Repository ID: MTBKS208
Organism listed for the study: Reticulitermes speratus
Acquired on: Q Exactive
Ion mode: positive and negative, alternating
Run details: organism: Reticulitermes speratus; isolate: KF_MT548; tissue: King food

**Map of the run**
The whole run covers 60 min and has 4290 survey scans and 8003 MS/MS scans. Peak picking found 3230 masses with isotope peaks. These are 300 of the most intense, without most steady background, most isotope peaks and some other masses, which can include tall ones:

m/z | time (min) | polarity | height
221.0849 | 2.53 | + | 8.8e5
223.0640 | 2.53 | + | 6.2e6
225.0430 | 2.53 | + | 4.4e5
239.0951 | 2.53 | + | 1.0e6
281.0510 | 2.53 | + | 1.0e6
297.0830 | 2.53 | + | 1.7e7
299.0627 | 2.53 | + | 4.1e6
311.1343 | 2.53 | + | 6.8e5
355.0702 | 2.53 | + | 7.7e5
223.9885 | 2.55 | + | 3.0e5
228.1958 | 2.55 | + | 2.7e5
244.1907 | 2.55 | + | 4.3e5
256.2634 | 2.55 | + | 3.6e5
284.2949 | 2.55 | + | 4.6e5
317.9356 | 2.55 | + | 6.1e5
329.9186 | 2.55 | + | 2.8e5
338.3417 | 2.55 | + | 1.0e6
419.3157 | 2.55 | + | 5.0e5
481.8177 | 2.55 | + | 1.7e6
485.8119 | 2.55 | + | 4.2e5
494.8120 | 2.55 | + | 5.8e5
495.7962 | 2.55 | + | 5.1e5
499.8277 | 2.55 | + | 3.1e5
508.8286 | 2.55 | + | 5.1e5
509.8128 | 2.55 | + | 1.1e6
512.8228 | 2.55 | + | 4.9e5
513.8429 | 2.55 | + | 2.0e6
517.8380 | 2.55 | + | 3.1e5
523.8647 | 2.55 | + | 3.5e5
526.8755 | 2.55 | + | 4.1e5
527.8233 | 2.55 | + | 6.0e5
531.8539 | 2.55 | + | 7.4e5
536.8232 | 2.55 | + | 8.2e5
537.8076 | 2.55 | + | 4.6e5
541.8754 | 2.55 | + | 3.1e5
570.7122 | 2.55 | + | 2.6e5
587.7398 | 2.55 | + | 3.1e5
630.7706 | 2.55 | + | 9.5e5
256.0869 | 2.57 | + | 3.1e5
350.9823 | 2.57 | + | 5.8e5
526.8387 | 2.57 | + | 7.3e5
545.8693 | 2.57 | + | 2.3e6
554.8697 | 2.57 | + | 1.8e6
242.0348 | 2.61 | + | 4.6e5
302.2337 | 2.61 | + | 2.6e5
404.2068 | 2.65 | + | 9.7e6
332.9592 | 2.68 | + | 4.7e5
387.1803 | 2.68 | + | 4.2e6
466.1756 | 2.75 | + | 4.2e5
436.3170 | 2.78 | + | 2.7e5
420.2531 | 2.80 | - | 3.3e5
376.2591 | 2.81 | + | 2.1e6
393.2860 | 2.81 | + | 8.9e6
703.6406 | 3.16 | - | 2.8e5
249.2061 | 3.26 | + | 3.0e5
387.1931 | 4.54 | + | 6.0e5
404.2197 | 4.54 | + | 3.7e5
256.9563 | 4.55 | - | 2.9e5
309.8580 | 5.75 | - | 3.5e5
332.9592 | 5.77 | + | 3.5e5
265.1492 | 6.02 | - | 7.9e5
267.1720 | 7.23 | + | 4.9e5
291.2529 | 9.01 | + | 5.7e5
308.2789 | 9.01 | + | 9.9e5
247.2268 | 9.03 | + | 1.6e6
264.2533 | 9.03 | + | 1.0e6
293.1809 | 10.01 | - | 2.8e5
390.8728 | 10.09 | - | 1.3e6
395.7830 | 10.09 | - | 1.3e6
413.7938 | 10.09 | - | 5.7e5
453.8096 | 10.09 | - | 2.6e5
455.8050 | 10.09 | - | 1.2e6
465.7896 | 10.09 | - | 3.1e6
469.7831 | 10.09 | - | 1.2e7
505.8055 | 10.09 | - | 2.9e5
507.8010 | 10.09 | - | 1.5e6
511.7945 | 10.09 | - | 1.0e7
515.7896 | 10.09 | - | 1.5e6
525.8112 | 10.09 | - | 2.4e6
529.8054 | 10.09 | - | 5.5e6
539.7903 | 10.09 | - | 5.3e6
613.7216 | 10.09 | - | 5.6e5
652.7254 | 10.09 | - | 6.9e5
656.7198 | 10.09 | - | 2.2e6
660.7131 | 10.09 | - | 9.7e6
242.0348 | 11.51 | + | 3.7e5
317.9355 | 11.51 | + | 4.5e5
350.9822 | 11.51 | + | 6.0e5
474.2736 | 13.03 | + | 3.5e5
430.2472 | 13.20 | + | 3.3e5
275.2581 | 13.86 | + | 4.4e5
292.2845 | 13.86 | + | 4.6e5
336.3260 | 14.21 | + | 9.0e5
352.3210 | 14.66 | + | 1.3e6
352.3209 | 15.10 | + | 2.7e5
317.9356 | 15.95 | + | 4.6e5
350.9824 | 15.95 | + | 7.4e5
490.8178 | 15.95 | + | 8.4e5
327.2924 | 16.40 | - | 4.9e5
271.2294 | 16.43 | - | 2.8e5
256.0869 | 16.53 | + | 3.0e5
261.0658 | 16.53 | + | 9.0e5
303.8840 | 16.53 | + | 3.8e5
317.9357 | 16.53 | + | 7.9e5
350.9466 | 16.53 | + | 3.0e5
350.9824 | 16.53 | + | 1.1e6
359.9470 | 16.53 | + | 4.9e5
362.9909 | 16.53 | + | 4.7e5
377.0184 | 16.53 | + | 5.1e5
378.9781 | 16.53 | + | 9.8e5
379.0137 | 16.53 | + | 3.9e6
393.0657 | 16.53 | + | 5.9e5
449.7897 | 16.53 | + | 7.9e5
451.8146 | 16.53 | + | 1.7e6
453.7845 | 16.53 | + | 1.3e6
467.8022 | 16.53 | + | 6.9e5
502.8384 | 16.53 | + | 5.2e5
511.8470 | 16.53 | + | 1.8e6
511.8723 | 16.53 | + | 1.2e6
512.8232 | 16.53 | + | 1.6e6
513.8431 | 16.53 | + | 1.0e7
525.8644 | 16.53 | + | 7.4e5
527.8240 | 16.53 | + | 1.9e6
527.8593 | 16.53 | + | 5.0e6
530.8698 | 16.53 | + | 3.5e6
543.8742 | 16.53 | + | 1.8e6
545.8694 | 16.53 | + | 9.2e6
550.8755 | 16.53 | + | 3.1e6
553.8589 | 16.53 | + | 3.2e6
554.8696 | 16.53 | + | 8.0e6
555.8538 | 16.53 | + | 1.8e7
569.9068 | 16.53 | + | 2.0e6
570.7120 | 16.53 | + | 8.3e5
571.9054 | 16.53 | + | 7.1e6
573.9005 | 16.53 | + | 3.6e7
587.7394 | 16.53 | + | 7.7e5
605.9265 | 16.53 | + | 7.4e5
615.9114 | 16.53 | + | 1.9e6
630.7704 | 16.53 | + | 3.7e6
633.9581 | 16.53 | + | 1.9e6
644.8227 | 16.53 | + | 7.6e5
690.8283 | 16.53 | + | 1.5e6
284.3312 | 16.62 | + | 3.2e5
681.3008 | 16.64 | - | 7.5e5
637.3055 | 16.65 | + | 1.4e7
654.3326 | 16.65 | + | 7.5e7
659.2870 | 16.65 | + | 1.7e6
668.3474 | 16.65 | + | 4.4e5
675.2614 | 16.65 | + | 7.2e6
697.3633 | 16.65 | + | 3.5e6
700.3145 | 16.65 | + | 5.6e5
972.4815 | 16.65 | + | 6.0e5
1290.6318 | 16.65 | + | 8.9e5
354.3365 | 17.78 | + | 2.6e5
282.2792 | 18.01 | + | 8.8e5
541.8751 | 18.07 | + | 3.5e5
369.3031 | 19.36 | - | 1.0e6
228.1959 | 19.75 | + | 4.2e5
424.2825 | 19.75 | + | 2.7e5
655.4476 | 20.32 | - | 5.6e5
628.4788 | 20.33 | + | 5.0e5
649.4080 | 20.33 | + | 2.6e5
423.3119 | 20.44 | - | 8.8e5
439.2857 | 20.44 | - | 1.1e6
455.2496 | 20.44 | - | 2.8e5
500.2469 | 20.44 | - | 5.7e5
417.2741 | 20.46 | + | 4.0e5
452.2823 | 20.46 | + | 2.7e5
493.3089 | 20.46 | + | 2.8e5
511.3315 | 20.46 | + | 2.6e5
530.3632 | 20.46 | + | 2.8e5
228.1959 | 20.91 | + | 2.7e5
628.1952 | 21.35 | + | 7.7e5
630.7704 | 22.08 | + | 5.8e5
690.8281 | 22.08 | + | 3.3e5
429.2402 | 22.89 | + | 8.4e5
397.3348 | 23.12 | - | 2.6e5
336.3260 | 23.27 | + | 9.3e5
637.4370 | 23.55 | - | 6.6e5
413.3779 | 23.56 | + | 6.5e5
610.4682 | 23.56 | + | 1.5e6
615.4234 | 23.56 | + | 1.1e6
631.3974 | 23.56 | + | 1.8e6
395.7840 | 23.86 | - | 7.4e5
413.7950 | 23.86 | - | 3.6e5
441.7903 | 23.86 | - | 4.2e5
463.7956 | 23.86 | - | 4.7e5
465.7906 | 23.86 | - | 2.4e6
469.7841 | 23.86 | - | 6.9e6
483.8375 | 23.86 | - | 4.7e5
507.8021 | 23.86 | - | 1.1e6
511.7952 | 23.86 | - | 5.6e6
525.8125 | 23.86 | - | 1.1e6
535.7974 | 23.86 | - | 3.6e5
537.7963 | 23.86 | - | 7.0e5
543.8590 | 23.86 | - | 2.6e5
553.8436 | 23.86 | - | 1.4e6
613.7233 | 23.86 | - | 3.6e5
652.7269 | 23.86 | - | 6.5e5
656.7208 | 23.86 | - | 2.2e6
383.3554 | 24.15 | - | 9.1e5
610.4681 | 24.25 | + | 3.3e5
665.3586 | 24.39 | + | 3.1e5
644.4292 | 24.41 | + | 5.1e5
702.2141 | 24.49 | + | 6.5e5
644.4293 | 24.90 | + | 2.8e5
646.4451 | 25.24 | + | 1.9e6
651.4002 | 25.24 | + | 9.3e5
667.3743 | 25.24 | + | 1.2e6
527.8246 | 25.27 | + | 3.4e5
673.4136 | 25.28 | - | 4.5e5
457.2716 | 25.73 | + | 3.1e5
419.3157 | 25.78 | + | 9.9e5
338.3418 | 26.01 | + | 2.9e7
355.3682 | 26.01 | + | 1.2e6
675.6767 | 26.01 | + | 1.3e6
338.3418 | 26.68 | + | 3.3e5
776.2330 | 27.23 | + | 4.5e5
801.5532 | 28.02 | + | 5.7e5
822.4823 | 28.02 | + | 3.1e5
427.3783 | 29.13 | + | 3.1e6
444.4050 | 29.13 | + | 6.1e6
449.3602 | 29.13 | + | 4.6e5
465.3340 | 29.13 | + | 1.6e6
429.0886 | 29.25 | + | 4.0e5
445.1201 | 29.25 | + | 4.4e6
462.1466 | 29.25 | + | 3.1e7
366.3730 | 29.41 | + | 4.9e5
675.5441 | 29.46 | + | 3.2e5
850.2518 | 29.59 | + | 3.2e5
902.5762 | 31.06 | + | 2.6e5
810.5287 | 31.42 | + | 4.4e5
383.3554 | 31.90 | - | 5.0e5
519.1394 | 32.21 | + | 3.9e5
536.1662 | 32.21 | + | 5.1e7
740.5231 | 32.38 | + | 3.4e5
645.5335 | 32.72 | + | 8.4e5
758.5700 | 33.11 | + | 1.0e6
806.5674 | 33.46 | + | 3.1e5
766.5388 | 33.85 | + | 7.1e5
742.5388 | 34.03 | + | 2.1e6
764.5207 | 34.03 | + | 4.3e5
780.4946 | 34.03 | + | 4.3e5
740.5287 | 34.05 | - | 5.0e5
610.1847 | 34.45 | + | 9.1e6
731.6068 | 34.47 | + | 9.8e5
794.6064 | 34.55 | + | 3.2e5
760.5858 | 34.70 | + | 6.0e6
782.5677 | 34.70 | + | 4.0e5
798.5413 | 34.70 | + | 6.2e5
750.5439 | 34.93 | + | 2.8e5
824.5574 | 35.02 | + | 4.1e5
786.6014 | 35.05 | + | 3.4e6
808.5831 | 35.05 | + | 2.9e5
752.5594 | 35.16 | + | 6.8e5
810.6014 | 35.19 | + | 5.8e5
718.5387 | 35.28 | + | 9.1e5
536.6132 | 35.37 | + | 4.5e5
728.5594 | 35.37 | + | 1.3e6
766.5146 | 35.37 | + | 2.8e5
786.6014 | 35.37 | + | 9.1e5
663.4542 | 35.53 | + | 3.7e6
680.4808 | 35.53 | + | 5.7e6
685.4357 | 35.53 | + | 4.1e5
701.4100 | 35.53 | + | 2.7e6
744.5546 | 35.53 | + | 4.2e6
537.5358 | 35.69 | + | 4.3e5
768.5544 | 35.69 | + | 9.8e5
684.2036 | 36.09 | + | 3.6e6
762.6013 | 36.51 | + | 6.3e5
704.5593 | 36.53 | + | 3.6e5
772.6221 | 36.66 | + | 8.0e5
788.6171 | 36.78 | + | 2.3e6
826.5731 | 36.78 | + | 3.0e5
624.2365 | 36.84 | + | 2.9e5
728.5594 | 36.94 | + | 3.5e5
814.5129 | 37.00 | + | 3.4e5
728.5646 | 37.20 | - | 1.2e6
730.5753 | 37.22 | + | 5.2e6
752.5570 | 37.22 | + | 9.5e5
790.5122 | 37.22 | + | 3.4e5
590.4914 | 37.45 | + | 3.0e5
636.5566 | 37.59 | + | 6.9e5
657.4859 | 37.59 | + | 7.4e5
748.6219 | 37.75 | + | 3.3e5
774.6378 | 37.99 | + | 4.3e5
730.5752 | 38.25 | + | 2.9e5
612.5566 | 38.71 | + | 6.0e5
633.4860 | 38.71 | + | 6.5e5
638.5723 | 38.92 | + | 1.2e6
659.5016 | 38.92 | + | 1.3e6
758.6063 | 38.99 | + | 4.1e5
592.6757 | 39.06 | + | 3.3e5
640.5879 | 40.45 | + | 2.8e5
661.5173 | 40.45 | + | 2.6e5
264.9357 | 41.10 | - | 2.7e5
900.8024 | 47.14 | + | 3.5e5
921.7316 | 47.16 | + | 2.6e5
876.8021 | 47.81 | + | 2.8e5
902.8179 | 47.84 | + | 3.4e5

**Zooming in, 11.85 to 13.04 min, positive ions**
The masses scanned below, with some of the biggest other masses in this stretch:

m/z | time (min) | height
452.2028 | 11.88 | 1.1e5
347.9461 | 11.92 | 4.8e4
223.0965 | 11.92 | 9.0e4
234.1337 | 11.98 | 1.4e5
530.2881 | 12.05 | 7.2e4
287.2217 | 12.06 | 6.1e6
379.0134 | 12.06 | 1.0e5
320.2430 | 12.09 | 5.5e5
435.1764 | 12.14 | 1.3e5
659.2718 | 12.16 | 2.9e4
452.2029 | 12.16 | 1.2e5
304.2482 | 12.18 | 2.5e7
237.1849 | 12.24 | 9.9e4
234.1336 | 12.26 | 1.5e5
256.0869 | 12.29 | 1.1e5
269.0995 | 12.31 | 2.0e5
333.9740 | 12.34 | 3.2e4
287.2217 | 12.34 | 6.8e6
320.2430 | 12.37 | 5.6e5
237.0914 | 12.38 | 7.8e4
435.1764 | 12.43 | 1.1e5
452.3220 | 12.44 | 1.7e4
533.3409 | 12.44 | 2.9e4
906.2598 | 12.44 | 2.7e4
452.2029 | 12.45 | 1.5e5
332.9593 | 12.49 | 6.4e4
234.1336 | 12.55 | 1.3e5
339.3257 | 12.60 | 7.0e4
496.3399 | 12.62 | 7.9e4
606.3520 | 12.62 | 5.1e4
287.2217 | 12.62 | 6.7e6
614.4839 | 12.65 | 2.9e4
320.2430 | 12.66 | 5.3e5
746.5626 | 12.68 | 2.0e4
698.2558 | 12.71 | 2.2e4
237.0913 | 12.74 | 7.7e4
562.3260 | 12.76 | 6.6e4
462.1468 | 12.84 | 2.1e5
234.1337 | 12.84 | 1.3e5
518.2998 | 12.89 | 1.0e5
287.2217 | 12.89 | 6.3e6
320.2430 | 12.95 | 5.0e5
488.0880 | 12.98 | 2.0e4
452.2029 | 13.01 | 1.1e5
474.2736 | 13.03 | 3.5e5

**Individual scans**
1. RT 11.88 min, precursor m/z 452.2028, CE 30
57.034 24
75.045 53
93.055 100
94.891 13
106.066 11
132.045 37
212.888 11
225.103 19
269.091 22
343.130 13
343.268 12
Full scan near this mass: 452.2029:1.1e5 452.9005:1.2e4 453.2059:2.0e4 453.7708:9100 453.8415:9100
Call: C21H30N3O8+; most likely C21H26N2O8 as [M+NH4]+. No structure assigned. Estimated probability 0.93.
Candidates for C21H26N2O8 [M+NH4]+, with the chance of each:
O=C(Nc1ccc(Cc2ccc(NC(=O)OCC(O)CO)cc2)cc1)OCC(O)CO (in silico) (0.21)
O=C(Nc1ccc(Cc2ccc(NC(=O)OC(CO)CO)cc2)cc1)OC(CO)CO (0.06)
other (0.73)
Fragment ions:
57.034 C3H5O+
75.045 C3H7O2+
93.055 C3H9O3+
106.066 C7H8N+
132.045 C8H6NO+
225.103 C14H13N2O+
343.130 C18H19N2O5+

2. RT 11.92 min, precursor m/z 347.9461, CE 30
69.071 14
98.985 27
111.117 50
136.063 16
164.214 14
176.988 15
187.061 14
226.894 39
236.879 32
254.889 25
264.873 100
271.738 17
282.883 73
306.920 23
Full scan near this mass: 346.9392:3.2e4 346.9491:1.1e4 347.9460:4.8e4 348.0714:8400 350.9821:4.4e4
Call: Likely inorganic or metal-containing ion. Estimated probability 0.80.

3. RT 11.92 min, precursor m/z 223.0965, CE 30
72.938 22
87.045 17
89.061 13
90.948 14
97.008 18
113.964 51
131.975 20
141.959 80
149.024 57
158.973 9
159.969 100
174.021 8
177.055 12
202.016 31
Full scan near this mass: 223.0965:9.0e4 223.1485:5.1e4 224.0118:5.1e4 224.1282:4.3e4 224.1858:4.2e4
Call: Best ion formula, uncertain: C12H15O4+. This spectrum alone may not be enough to confirm it. Some main peaks are unassigned, so the spectrum may be mixed.

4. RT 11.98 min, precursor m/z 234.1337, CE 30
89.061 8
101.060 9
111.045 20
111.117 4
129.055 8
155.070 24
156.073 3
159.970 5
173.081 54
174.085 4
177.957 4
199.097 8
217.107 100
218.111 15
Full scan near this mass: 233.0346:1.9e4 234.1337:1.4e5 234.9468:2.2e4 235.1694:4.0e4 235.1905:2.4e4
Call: Composition C10H20NO5+; not identified further. Estimated probability 1.00.
Fragment ions:
89.061 C4H9O2+
101.060 C5H9O2+
111.045 C6H7O2+
111.117 C8H15+
129.055 C6H9O3+
155.070 C8H11O3+
173.081 C8H13O4+
199.097 C10H15O4+
217.107 C10H17O5+

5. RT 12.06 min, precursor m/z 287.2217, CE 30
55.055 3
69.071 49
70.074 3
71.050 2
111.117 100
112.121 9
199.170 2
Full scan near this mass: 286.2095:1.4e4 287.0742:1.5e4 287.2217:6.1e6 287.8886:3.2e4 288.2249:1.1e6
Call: [M+H]+ of C16H30O4: 2,2,4-Trimethyl-1,3-pentadienol diisobutyrate, CC(C)C(=O)OCC(C)(C)C(OC(=O)C(C)C)C(C)C. Estimated probability 0.93. Class: Carboxylic acids and derivatives.
Candidates for C16H30O4 [M+H]+, with the chance of each:
2,2,4-Trimethyl-1,3-pentadienol diisobutyrate, CC(C)C(=O)OCC(C)(C)C(OC(=O)C(C)C)C(C)C (0.93)
other (0.07)
Fragment ions:
69.071 C5H9+
111.117 C8H15+

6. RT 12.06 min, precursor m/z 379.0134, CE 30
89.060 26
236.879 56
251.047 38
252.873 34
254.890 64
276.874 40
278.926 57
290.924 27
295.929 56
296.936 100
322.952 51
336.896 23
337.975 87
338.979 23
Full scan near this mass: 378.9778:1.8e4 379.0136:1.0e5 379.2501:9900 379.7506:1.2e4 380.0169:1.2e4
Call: Likely inorganic or metal-containing ion. Estimated probability 0.80.

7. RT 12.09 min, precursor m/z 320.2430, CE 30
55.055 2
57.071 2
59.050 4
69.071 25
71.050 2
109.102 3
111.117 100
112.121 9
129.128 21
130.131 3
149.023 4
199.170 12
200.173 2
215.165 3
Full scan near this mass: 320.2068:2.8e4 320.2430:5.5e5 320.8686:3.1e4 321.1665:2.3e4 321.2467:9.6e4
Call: C16H34NO5+; most likely C16H30O5 as [M+NH4]+. No structure assigned. Estimated probability 0.95.
Fragment ions:
69.071 C5H9+
111.117 C8H15+
129.128 C8H17O+
199.170 C12H23O2+

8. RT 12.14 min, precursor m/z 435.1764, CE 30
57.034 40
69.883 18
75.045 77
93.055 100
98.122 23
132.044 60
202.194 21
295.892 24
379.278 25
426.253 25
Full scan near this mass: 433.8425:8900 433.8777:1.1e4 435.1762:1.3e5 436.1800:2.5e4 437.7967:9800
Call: Composition C21H27N2O8+; not identified further. This ion alone may not settle the call. Estimated probability 0.90.
Fragment ions:
57.034 C3H5O+
75.045 C3H7O2+
93.055 C3H9O3+
132.044 C8H6NO+

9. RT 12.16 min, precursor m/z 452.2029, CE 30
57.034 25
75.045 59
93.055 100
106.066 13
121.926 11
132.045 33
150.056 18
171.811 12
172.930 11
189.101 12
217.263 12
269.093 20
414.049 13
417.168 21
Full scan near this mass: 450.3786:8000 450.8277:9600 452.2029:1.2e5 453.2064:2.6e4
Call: C21H30N3O8+; most likely C21H26N2O8 as [M+NH4]+. No structure assigned. Estimated probability 0.92. Class: Benzene and substituted derivatives.
Candidates for C21H26N2O8 [M+NH4]+, with the chance of each:
O=C(Nc1ccc(Cc2ccc(NC(=O)OCC(O)CO)cc2)cc1)OCC(O)CO (in silico) (0.21)
O=C(Nc1ccc(Cc2ccc(NC(=O)OC(CO)CO)cc2)cc1)OC(CO)CO (0.06)
other (0.73)
Fragment ions:
57.034 C3H5O+
75.045 C3H7O2+
93.055 C3H9O3+
106.066 C7H8N+
132.045 C8H6NO+
150.056 C8H8NO2+
417.168 C21H25N2O7+

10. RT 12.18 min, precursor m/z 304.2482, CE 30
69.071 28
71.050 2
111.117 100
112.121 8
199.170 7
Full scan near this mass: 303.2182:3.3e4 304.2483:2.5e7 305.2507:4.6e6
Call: [M+NH4]+ of C16H30O4, probably 2,2,4-Trimethyl-1,3-pentadienol diisobutyrate, CC(C)C(=O)OCC(C)(C)C(OC(=O)C(C)C)C(C)C. Estimated probability 0.87. Class: Carboxylic acids and derivatives.
Candidates for C16H30O4 [M+NH4]+, with the chance of each:
2,2,4-Trimethyl-1,3-pentadienol diisobutyrate, CC(C)C(=O)OCC(C)(C)C(OC(=O)C(C)C)C(C)C (0.87)
(3-butanoyloxy-2,2,4-trimethylpentyl) butanoate, CCCC(=O)OCC(C)(C)C(OC(=O)CCC)C(C)C (0.04)
other (0.09)
Fragment ions:
69.071 C5H9+
111.117 C8H15+
199.170 C12H23O2+

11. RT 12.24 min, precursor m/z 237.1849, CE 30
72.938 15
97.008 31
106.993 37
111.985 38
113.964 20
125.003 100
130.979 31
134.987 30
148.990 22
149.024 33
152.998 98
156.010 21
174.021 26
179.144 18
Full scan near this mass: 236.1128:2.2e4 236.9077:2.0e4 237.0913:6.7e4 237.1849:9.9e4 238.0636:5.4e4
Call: Best ion formula, uncertain: C15H25O2+. This spectrum alone may not be enough to confirm it. Some main peaks are unassigned, so the spectrum may be mixed. The spectrum may be mixed.

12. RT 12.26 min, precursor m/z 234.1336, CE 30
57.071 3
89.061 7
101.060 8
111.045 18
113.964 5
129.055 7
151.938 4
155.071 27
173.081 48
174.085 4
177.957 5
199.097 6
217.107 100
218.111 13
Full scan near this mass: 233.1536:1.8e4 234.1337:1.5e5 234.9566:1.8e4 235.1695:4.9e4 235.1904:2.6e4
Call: Composition C10H20NO5+; not identified further. Estimated probability 1.00.
Fragment ions:
89.061 C4H9O2+
101.060 C5H9O2+
111.045 C6H7O2+
129.055 C6H9O3+
155.071 C8H11O3+
173.081 C8H13O4+
199.097 C10H15O4+
217.107 C10H17O5+

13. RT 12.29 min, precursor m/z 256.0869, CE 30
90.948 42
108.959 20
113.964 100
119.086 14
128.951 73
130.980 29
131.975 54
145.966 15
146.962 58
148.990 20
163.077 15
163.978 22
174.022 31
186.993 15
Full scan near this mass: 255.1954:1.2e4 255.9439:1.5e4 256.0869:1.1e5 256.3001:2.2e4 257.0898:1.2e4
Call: Likely iron adduct ion: FeC10H20N2O2+. Estimated probability 0.95.

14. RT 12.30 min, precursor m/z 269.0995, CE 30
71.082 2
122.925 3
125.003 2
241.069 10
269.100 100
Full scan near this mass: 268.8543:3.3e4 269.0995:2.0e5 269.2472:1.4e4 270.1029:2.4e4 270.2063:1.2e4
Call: Best ion formula, uncertain: C11H18NaO6+. Estimated probability 0.68.
Fragment ions:
241.069 C9H14NaO6+
269.100 precursor

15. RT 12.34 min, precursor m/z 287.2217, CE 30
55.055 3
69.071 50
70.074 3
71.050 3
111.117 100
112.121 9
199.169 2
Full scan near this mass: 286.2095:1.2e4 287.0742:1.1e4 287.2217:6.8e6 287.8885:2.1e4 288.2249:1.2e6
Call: Putatively 2,2,4-Trimethyl-1,3-pentadienol diisobutyrate (C16H30O4, [M+H]+): CC(C)C(=O)OCC(C)(C)C(OC(=O)C(C)C)C(C)C. Class: Organic acids and derivatives / Carboxylic acids and derivatives.
Fragment ions:
55.055 C4H7+
69.071 C5H9+
71.050 C4H7O+ (piece *C(=O)C(C)C)
111.117 C8H15+

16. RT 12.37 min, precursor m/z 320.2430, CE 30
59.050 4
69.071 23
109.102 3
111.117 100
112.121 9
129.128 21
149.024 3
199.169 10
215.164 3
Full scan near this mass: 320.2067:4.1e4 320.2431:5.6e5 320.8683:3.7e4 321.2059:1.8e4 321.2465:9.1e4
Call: C16H34NO5+; most likely C16H30O5 as [M+NH4]+. No structure assigned. Estimated probability 0.96.
Fragment ions:
69.071 C5H9+
111.117 C8H15+
129.128 C8H17O+
199.169 C12H23O2+

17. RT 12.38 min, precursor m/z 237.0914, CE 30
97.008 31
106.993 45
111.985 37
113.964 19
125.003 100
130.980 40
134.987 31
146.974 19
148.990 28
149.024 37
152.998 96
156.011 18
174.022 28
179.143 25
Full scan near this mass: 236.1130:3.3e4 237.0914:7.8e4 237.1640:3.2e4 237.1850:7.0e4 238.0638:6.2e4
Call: No formula scored well. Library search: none. The spectrum may be mixed.

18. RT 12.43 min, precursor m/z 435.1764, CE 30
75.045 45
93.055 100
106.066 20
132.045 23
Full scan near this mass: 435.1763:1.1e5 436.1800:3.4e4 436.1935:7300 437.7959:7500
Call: Composition C21H27N2O8+; not identified further. This ion alone may not settle the call. Estimated probability 0.92.
Fragment ions:
75.045 C3H7O2+
93.055 C3H9O3+
106.066 C7H8N+
132.045 C8H6NO+

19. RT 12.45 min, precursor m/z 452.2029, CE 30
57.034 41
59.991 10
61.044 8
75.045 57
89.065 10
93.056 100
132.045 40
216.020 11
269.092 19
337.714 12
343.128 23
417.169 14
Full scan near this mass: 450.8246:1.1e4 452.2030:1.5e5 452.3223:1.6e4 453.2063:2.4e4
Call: C21H30N3O8+; most likely C21H26N2O8 as [M+NH4]+. No structure assigned. Estimated probability 0.93. Class: Benzene and substituted derivatives.
Candidates for C21H26N2O8 [M+NH4]+, with the chance of each:
O=C(Nc1ccc(Cc2ccc(NC(=O)OCC(O)CO)cc2)cc1)OCC(O)CO (in silico) (0.21)
O=C(Nc1ccc(Cc2ccc(NC(=O)OC(CO)CO)cc2)cc1)OC(CO)CO (0.06)
other (0.73)
Fragment ions:
57.034 C3H5O+
75.045 C3H7O2+
93.056 C3H9O3+
132.045 C8H6NO+
343.128 C15H21NO8+•

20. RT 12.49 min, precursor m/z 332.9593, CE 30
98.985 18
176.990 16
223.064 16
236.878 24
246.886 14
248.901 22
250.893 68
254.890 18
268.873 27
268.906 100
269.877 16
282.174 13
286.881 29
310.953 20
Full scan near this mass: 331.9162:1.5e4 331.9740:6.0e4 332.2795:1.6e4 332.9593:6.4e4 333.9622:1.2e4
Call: Likely inorganic or metal-containing ion. Estimated probability 0.80.

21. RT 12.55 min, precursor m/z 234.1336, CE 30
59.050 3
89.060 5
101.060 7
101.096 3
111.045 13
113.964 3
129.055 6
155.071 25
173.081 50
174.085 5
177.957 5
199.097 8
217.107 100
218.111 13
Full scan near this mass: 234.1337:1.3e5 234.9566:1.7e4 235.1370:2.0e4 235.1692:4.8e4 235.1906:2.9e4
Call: Composition C10H20NO5+; not identified further. Estimated probability 1.00.
Fragment ions:
89.060 C4H9O2+
101.060 C5H9O2+
111.045 C6H7O2+
129.055 C6H9O3+
155.071 C8H11O3+
173.081 C8H13O4+
199.097 C10H15O4+
217.107 C10H17O5+

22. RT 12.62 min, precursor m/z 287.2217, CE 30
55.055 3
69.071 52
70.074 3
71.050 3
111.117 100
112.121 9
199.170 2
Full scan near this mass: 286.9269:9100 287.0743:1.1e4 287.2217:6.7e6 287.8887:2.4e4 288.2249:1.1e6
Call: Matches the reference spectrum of 2,2,4-Trimethyl-1,3-pentadienol diisobutyrate. Formula C16H30O4, ion [M+H]+, structure CC(C)C(=O)OCC(C)(C)C(OC(=O)C(C)C)C(C)C.
Fragment ions:
55.055 C4H7+
69.071 C5H9+
71.050 C4H7O+ (piece *C(=O)C(C)C)
111.117 C8H15+

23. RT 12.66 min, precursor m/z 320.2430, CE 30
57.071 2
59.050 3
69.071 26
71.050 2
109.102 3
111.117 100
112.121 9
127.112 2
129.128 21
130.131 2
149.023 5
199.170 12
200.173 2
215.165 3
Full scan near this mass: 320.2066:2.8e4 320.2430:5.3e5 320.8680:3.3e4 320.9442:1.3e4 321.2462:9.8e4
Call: C16H34NO5+; most likely C16H30O5 as [M+NH4]+. No structure assigned. Estimated probability 0.95.
Fragment ions:
69.071 C5H9+
111.117 C8H15+
129.128 C8H17O+
199.170 C12H23O2+

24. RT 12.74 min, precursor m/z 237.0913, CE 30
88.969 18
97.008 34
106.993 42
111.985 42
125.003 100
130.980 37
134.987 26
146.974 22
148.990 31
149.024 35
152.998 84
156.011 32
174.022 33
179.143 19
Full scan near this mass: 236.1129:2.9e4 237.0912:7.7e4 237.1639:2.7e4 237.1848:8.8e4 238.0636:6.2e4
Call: No formula scored well. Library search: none. The spectrum may be mixed.

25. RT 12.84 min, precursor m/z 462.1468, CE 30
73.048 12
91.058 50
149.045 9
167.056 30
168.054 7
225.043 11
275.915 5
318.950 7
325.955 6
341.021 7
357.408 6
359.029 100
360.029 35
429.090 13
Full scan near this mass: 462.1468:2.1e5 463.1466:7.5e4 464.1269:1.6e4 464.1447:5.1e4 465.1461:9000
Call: Likely siloxane background ion. Estimated probability 0.95.

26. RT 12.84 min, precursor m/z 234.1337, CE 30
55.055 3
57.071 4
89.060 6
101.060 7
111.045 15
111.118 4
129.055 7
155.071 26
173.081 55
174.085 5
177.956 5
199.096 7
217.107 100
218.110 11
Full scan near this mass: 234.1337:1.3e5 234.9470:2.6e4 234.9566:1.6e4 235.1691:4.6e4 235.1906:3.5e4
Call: Composition C10H20NO5+; not identified further. Estimated probability 1.00.
Fragment ions:
57.071 C4H9+
89.060 C4H9O2+
101.060 C5H9O2+
111.045 C6H7O2+
129.055 C6H9O3+
155.071 C8H11O3+
173.081 C8H13O4+
199.096 C10H15O4+
217.107 C10H17O5+

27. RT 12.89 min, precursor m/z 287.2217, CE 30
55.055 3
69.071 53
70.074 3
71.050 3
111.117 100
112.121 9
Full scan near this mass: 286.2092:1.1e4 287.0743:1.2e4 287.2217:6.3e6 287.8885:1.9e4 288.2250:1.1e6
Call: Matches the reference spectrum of 2,2,4-Trimethyl-1,3-pentadienol diisobutyrate. Formula C16H30O4, ion [M+H]+, structure CC(C)C(=O)OCC(C)(C)C(OC(=O)C(C)C)C(C)C.
Fragment ions:
55.055 C4H7+
69.071 C5H9+
71.050 C4H7O+ (piece *C(=O)C(C)C)
111.117 C8H15+

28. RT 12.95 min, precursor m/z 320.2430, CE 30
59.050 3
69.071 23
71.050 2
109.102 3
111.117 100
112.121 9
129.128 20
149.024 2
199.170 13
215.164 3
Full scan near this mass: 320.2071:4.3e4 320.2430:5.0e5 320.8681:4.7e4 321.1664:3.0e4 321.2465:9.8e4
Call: C16H34NO5+; most likely C16H30O5 as [M+NH4]+. No structure assigned. Estimated probability 0.95.
Fragment ions:
69.071 C5H9+
111.117 C8H15+
129.128 C8H17O+
199.170 C12H23O2+

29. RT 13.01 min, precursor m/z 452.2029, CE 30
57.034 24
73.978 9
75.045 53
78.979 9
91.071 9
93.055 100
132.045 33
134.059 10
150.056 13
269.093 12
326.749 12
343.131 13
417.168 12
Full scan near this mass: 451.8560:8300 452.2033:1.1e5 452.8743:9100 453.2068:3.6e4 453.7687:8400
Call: C21H30N3O8+; most likely C21H26N2O8 as [M+NH4]+. No structure assigned. Estimated probability 0.93.
Candidates for C21H26N2O8 [M+NH4]+, with the chance of each:
O=C(Nc1ccc(Cc2ccc(NC(=O)OCC(O)CO)cc2)cc1)OCC(O)CO (in silico) (0.21)
O=C(Nc1ccc(Cc2ccc(NC(=O)OC(CO)CO)cc2)cc1)OC(CO)CO (0.06)
other (0.73)
Fragment ions:
57.034 C3H5O+
75.045 C3H7O2+
93.055 C3H9O3+
132.045 C8H6NO+
150.056 C8H8NO2+
343.131 C18H19N2O5+

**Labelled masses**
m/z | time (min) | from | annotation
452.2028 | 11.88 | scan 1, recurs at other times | probably C21H26N2O8 [M+NH4]+ (perhaps background, or a peak's tail)
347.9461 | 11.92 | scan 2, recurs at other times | probably an inorganic or metal-containing ion (perhaps background, or a peak's tail)
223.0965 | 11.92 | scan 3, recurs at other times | tentatively C12H15O4+ (the spectrum may be mixed) (perhaps background, or a peak's tail)
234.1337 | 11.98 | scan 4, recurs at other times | C10H20NO5+ (perhaps background, or a peak's tail)
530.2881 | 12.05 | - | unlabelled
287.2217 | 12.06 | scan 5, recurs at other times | 2,2,4-Trimethyl-1,3-pentadienol diisobutyrate, C16H30O4 [M+H]+, usually a lab contaminant (perhaps background, or a peak's tail)
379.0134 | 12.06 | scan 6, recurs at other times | probably an inorganic or metal-containing ion (perhaps background, or a peak's tail)
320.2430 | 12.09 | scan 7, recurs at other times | probably C16H30O5 [M+NH4]+ (perhaps background, or a peak's tail)
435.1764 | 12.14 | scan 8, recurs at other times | probably C21H27N2O8+ (perhaps background, or a peak's tail)
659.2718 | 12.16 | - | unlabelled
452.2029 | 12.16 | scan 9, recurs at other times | probably C21H26N2O8 [M+NH4]+ (perhaps background, or a peak's tail)
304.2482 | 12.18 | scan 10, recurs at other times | likely 2,2,4-Trimethyl-1,3-pentadienol diisobutyrate, C16H30O4 [M+NH4]+, usually a lab contaminant (perhaps background, or a peak's tail)
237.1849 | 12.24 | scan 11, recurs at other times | tentatively C15H25O2+ (the spectrum may be mixed) (perhaps background, or a peak's tail)
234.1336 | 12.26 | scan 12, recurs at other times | C10H20NO5+ (perhaps background, or a peak's tail)
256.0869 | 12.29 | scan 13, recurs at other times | probably an iron adduct ion (perhaps background, or a peak's tail)
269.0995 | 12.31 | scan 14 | tentatively C11H18NaO6+
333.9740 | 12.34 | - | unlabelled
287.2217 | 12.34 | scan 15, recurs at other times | putatively 2,2,4-Trimethyl-1,3-pentadienol diisobutyrate, C16H30O4 [M+H]+, usually a lab contaminant (perhaps background, or a peak's tail)
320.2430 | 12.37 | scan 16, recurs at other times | probably C16H30O5 [M+NH4]+ (perhaps background, or a peak's tail)
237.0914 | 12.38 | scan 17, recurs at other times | unlabelled (perhaps background, or a peak's tail)
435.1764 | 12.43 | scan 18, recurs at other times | probably C21H27N2O8+ (perhaps background, or a peak's tail)
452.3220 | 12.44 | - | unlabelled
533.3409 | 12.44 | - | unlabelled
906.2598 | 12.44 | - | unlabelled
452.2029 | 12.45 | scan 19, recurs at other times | probably C21H26N2O8 [M+NH4]+ (perhaps background, or a peak's tail)
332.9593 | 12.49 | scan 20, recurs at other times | probably an inorganic or metal-containing ion (perhaps background, or a peak's tail)
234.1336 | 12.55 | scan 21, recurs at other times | C10H20NO5+ (perhaps background, or a peak's tail)
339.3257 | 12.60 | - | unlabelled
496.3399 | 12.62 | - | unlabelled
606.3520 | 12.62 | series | likely a PEG-type polymer or detergent, one of a series 44.026 Da apart in neutral mass
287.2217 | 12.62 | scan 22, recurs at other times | putatively 2,2,4-Trimethyl-1,3-pentadienol diisobutyrate, C16H30O4 [M+H]+, usually a lab contaminant (perhaps background, or a peak's tail)
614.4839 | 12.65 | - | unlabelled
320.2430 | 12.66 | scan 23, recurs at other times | probably C16H30O5 [M+NH4]+ (perhaps background, or a peak's tail)
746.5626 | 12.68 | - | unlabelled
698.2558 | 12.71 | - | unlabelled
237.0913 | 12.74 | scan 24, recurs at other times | unlabelled (perhaps background, or a peak's tail)
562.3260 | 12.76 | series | likely a PEG-type polymer or detergent, one of a series 44.026 Da apart in neutral mass
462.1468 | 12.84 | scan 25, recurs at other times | probably a siloxane background ion (perhaps background, or a peak's tail)
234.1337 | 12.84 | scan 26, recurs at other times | C10H20NO5+ (perhaps background, or a peak's tail)
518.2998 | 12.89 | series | likely a PEG-type polymer or detergent, one of a series 44.026 Da apart in neutral mass
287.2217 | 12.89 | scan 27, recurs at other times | putatively 2,2,4-Trimethyl-1,3-pentadienol diisobutyrate, C16H30O4 [M+H]+, usually a lab contaminant (perhaps background, or a peak's tail)
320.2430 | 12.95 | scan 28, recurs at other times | probably C16H30O5 [M+NH4]+ (perhaps background, or a peak's tail)
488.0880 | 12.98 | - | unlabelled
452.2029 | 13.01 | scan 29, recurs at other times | probably C21H26N2O8 [M+NH4]+ (perhaps background, or a peak's tail)
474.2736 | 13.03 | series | likely a PEG-type polymer or detergent, one of a series 44.026 Da apart in neutral mass